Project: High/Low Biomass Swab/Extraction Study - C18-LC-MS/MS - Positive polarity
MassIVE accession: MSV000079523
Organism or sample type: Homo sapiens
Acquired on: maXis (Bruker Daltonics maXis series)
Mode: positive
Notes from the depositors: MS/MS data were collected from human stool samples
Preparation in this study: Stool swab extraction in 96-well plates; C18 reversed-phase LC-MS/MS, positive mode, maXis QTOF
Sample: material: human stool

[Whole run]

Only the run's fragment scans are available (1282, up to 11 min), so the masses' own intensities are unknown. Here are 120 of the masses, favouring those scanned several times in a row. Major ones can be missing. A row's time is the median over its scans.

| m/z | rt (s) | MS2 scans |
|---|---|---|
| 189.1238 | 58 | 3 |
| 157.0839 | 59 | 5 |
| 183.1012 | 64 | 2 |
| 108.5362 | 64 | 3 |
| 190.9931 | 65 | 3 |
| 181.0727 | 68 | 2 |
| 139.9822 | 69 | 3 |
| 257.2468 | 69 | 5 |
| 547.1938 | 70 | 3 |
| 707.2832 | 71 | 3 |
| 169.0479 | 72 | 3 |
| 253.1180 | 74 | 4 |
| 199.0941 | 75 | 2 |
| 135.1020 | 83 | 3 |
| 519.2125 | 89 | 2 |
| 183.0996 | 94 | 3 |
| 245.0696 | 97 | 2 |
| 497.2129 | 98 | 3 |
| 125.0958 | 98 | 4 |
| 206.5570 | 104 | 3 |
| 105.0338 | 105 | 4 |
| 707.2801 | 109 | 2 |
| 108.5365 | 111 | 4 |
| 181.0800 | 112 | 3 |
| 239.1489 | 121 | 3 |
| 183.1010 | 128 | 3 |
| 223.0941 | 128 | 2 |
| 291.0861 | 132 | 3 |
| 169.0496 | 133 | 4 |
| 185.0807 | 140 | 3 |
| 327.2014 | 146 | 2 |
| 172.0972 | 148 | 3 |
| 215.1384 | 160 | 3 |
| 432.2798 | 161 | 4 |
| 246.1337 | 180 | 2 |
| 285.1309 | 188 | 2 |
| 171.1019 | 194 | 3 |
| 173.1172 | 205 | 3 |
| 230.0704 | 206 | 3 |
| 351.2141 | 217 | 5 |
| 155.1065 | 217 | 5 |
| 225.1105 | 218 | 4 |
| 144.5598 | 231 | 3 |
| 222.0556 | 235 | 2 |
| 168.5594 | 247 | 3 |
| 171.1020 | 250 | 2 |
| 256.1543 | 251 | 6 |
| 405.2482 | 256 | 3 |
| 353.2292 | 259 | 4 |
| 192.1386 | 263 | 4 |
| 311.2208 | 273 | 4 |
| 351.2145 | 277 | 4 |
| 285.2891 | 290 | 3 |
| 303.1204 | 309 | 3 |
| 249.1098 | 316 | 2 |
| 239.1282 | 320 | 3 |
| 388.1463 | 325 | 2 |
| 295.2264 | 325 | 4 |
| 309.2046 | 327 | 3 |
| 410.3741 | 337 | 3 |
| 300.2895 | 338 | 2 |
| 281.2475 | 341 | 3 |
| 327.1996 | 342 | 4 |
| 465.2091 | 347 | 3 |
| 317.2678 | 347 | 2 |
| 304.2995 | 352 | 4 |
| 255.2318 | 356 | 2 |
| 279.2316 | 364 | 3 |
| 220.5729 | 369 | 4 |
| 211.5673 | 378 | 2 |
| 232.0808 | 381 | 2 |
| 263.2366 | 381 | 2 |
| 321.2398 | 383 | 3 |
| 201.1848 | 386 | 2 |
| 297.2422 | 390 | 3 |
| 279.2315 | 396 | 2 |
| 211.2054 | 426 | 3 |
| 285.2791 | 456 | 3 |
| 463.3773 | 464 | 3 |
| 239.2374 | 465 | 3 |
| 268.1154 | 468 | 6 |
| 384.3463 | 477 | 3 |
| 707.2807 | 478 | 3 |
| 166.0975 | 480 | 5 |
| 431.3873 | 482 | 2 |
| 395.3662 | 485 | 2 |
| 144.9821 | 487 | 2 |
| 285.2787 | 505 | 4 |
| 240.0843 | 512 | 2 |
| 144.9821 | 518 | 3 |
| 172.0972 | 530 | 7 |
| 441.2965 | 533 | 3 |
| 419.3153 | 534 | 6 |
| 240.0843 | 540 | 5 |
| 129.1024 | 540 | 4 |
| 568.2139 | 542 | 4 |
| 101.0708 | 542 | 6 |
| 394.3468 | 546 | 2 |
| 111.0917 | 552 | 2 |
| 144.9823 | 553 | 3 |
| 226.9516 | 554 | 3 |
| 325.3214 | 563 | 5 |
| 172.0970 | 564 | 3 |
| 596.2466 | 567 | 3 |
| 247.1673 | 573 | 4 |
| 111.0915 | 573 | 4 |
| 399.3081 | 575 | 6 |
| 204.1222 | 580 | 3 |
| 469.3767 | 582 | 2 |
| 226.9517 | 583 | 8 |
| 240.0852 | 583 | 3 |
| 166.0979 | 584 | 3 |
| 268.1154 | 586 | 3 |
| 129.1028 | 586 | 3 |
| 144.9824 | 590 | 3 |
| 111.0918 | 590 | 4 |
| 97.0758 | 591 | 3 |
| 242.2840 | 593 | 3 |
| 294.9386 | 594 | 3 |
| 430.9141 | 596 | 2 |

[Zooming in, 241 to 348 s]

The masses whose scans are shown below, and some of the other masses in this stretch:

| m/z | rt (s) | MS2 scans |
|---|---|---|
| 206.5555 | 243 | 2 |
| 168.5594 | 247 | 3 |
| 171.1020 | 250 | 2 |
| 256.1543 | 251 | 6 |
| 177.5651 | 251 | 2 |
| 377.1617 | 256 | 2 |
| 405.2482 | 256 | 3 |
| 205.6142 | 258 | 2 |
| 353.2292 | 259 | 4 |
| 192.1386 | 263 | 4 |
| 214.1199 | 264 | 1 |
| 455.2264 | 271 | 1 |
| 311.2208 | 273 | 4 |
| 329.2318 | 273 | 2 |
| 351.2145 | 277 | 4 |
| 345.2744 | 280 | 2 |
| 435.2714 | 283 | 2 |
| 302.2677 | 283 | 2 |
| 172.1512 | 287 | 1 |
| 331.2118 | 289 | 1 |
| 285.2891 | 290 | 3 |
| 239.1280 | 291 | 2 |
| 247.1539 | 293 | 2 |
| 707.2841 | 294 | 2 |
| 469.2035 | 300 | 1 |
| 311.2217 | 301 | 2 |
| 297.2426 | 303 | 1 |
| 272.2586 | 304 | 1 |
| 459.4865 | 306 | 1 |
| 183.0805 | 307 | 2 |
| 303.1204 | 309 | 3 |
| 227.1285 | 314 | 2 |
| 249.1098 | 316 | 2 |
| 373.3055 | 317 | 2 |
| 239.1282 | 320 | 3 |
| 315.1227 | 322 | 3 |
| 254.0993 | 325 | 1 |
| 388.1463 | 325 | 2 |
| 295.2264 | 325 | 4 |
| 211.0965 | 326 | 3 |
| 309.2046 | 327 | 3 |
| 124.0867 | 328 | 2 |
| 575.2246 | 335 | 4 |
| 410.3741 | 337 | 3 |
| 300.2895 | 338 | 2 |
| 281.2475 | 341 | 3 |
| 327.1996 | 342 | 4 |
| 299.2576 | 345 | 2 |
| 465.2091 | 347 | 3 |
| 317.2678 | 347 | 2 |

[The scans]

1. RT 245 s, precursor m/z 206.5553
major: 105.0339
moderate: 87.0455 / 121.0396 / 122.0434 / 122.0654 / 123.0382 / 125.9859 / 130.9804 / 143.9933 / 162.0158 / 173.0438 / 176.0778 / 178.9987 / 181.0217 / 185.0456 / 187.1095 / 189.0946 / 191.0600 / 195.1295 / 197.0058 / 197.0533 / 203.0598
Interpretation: No formula scored well. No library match.

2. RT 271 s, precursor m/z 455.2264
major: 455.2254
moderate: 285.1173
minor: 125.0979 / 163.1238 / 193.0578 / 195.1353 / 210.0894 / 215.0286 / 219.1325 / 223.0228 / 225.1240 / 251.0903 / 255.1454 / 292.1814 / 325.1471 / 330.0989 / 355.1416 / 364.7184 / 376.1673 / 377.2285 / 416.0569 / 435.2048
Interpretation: Best ion formula, uncertain: C21H36NaO9+.
Peaks:
  195.1353: C10H20NaO2+
  251.0903: C11H16NaO5+
  255.1454: C10H23O7+
  285.1173: C10H21O9+
  325.1471: C13H25O9+
  377.2285: C20H34NaO5+ loss of CH2O4
  455.2254: C21H36NaO9+ precursor

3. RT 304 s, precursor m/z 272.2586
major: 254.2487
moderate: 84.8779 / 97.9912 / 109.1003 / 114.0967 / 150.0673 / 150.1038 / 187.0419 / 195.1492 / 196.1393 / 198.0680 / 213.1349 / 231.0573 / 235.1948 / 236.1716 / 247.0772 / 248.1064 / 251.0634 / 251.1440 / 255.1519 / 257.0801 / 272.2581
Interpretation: The ion is C16H34NO2+. Some main peaks are unassigned, so the spectrum may be mixed.

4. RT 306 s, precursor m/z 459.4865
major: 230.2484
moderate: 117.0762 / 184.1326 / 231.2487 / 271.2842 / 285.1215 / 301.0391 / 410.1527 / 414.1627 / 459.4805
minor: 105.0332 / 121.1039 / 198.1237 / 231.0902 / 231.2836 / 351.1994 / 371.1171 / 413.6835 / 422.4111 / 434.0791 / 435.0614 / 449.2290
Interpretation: Best ion formula, uncertain: C28H63N2O2+. This scan alone may not settle the call. Some main peaks are unassigned, so the spectrum may be mixed.

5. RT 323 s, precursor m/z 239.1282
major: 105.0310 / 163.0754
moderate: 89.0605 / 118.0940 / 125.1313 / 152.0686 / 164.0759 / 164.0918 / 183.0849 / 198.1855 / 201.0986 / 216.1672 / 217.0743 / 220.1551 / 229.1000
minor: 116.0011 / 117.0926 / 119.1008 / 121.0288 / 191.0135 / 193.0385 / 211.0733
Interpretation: C13H19O4+; most likely C13H18O4 as [M+H]+. No structure assigned. Some main peaks are unassigned, so the spectrum may be mixed.

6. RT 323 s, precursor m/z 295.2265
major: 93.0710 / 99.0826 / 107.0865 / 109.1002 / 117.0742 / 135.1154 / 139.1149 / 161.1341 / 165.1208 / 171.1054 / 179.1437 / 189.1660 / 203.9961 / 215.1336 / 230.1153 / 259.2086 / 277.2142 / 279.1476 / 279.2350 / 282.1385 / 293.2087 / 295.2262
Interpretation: Best ion formula, uncertain: C18H31O3+. Some main peaks are unassigned, so the spectrum may be mixed.

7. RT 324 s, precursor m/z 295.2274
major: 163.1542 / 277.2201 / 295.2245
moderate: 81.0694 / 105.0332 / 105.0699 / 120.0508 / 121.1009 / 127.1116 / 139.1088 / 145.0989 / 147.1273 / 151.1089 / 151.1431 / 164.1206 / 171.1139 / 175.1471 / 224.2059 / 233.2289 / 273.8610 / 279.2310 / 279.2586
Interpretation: Best ion formula, uncertain: C18H31O3+. Some main peaks are unassigned, so the spectrum may be mixed.

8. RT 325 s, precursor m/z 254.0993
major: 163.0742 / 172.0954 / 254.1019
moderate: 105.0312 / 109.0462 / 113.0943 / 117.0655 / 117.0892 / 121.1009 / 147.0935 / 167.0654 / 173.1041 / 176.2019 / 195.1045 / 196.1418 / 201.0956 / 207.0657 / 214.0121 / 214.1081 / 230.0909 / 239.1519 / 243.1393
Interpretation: Best ion formula, uncertain: C10H17NNaO5+. This scan alone may not settle the call.

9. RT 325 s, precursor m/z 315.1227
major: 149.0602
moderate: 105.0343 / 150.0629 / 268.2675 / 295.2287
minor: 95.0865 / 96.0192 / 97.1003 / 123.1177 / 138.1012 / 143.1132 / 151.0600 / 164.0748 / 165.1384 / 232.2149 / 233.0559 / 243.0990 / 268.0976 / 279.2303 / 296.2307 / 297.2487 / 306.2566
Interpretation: [M+H]+ of C18H18O5; best candidate, uncertain: Diethylene glycol dibenzoate, O=C(OCCOCCOC(=O)c1ccccc1)c1ccccc1. Confidence 0.54.
Peaks:
  95.0865: C7H11+
  97.1003: C7H13+
  105.0343: C7H5O+
  149.0602: C9H9O2+
  151.0600: C5H11O5+
Candidates for C18H18O5 [M+H]+, with the chance of each:
  Diethylene glycol dibenzoate, O=C(OCCOCCOC(=O)c1ccccc1)c1ccccc1 (54%)
  something else (46%)

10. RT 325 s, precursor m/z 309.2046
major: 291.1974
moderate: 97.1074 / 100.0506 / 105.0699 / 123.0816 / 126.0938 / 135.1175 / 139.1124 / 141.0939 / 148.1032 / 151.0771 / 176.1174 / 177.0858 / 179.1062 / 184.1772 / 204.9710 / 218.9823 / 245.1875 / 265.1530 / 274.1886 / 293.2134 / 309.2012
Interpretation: Best ion formula, uncertain: C18H29O4+. This scan alone may not settle the call. Some main peaks are unassigned, so the spectrum may be mixed.

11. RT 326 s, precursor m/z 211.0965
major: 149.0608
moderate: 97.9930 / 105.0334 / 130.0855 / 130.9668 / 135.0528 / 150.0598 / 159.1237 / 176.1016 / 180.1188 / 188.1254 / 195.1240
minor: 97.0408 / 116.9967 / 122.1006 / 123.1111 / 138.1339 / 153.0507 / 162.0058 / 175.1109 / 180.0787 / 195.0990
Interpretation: C11H15O4+; most likely C11H14O4 as [M+H]+. No structure assigned. Some main peaks are unassigned, so the spectrum may be mixed.

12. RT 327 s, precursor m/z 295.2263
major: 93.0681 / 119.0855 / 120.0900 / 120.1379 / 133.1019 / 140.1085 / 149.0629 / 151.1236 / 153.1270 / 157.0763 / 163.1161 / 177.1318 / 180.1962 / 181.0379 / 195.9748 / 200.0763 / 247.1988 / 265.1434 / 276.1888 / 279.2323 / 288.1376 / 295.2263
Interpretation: Best ion formula, uncertain: C18H31O3+. Some main peaks are unassigned, so the spectrum may be mixed.

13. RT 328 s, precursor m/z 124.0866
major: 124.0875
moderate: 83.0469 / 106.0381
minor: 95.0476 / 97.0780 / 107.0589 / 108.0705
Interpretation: C6H10N3+; most likely C6H9N3 as [M+H]+. No structure assigned.

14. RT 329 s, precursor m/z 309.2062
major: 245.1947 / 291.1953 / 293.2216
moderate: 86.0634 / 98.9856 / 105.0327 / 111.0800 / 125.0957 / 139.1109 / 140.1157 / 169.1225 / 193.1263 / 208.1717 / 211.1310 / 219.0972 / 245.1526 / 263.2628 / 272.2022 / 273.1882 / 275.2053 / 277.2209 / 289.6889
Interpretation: Best ion formula, uncertain: C18H29O4+. Some main peaks are unassigned, so the spectrum may be mixed.

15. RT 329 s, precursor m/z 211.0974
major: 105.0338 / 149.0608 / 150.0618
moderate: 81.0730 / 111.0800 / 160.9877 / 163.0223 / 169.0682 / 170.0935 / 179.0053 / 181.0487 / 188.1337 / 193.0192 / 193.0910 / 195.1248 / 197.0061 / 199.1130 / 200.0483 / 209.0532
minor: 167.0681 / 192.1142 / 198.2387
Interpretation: C11H15O4+; most likely C11H14O4 as [M+H]+. No structure assigned. Some main peaks are unassigned, so the spectrum may be mixed.

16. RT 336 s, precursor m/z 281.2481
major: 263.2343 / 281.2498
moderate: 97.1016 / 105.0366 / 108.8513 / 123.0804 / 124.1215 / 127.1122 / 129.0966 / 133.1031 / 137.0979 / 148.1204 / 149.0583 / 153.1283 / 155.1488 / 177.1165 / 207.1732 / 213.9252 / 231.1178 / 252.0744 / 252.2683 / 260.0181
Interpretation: Best ion formula, uncertain: C18H33O2+. Some main peaks are unassigned, so the spectrum may be mixed.

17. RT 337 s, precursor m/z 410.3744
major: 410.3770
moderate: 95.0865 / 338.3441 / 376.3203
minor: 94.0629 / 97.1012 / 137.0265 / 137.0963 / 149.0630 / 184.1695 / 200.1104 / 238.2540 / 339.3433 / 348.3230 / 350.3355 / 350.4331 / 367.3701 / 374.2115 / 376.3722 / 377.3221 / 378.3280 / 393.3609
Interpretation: Mass differences fit HNCO to 367.3701. Low-mass fragments fit 97.1012 C7H13+, 95.0865 C7H11+. No formula scored well. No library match.

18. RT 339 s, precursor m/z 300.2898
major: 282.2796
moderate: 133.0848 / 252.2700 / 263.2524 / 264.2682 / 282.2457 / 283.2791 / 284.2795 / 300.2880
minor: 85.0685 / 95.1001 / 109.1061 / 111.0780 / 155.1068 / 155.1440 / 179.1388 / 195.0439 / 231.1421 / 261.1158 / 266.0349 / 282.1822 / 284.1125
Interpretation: The ion is C18H38NO2+. Some main peaks are unassigned, so the spectrum may be mixed.

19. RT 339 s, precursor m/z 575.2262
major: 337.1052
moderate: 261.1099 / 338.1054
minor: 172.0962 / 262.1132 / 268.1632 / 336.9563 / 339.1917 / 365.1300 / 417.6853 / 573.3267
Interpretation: Best ion formula, uncertain: C31H36NaO9+. Confidence 0.60.
Peaks:
  339.1917: C20H28NaO3+

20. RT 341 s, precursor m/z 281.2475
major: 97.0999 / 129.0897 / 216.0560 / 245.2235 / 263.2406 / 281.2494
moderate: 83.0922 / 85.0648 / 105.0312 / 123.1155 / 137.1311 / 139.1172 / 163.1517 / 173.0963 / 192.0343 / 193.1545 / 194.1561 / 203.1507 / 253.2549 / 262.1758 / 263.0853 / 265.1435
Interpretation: Best ion formula, uncertain: C18H33O2+. Some main peaks are unassigned, so the spectrum may be mixed.

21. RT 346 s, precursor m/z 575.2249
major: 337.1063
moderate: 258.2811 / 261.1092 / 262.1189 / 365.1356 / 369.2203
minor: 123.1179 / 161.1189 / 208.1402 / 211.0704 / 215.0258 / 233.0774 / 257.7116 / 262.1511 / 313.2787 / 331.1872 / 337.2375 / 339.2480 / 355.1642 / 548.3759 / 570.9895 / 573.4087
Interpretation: Low-mass fragments fit 123.1179 C9H15+. No formula scored well. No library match.

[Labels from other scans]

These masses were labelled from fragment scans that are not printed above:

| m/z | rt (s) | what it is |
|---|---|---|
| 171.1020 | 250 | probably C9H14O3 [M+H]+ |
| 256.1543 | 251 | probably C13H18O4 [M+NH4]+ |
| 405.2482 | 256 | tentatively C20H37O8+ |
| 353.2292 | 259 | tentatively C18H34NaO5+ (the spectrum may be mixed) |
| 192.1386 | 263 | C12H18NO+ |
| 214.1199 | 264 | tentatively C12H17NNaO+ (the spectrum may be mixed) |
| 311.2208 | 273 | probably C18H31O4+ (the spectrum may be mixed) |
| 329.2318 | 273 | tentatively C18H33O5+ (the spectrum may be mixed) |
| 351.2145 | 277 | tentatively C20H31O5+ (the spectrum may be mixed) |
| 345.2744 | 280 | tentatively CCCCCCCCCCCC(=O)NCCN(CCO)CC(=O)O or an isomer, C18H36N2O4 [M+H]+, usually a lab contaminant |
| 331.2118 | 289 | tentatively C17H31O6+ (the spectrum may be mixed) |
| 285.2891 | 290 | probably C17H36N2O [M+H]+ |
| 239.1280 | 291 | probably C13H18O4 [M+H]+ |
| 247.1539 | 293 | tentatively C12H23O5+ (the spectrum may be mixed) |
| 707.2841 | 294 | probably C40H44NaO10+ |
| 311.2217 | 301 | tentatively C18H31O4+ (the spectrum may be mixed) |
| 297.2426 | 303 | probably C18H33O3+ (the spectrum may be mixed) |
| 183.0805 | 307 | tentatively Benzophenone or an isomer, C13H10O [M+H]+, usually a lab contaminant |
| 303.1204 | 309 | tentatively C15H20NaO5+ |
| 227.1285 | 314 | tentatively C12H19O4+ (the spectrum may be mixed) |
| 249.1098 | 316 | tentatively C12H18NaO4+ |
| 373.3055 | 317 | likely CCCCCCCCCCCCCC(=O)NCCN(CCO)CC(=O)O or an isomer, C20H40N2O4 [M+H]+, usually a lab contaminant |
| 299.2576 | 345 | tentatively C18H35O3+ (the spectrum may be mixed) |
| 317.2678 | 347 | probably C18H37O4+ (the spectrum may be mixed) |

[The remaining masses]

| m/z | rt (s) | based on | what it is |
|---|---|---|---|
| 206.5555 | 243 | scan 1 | unknown |
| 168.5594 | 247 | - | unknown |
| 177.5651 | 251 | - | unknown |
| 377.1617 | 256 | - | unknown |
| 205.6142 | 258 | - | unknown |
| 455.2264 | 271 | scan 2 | tentatively C21H36NaO9+ |
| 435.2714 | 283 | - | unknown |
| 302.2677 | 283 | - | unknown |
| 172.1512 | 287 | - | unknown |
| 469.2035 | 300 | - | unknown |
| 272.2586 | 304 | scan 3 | probably C16H34NO2+ (the spectrum may be mixed) |
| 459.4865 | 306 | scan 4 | tentatively C28H63N2O2+ (the spectrum may be mixed) |
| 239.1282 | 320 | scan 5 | probably C13H18O4 [M+H]+ (the spectrum may be mixed) |
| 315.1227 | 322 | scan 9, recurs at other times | tentatively Diethylene glycol dibenzoate, C18H18O5 [M+H]+, usually a lab contaminant (perhaps background, or a peak's tail) |
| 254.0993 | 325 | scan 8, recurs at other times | tentatively C10H17NNaO5+ (perhaps background, or a peak's tail) |
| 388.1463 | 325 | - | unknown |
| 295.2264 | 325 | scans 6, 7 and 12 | tentatively C18H31O3+ (the spectrum may be mixed) |
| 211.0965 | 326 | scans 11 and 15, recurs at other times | probably C11H14O4 [M+H]+ (the spectrum may be mixed) (perhaps background, or a peak's tail) |
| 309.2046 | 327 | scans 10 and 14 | tentatively C18H29O4+ (the spectrum may be mixed) |
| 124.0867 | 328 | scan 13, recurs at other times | probably C6H9N3 [M+H]+ (perhaps background, or a peak's tail) |
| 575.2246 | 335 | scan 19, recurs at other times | tentatively C31H36NaO9+ (perhaps background, or a peak's tail) |
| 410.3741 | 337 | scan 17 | unknown |
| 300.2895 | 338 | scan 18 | probably C18H38NO2+ (the spectrum may be mixed) |
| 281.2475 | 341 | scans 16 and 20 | tentatively C18H33O2+ (the spectrum may be mixed) |
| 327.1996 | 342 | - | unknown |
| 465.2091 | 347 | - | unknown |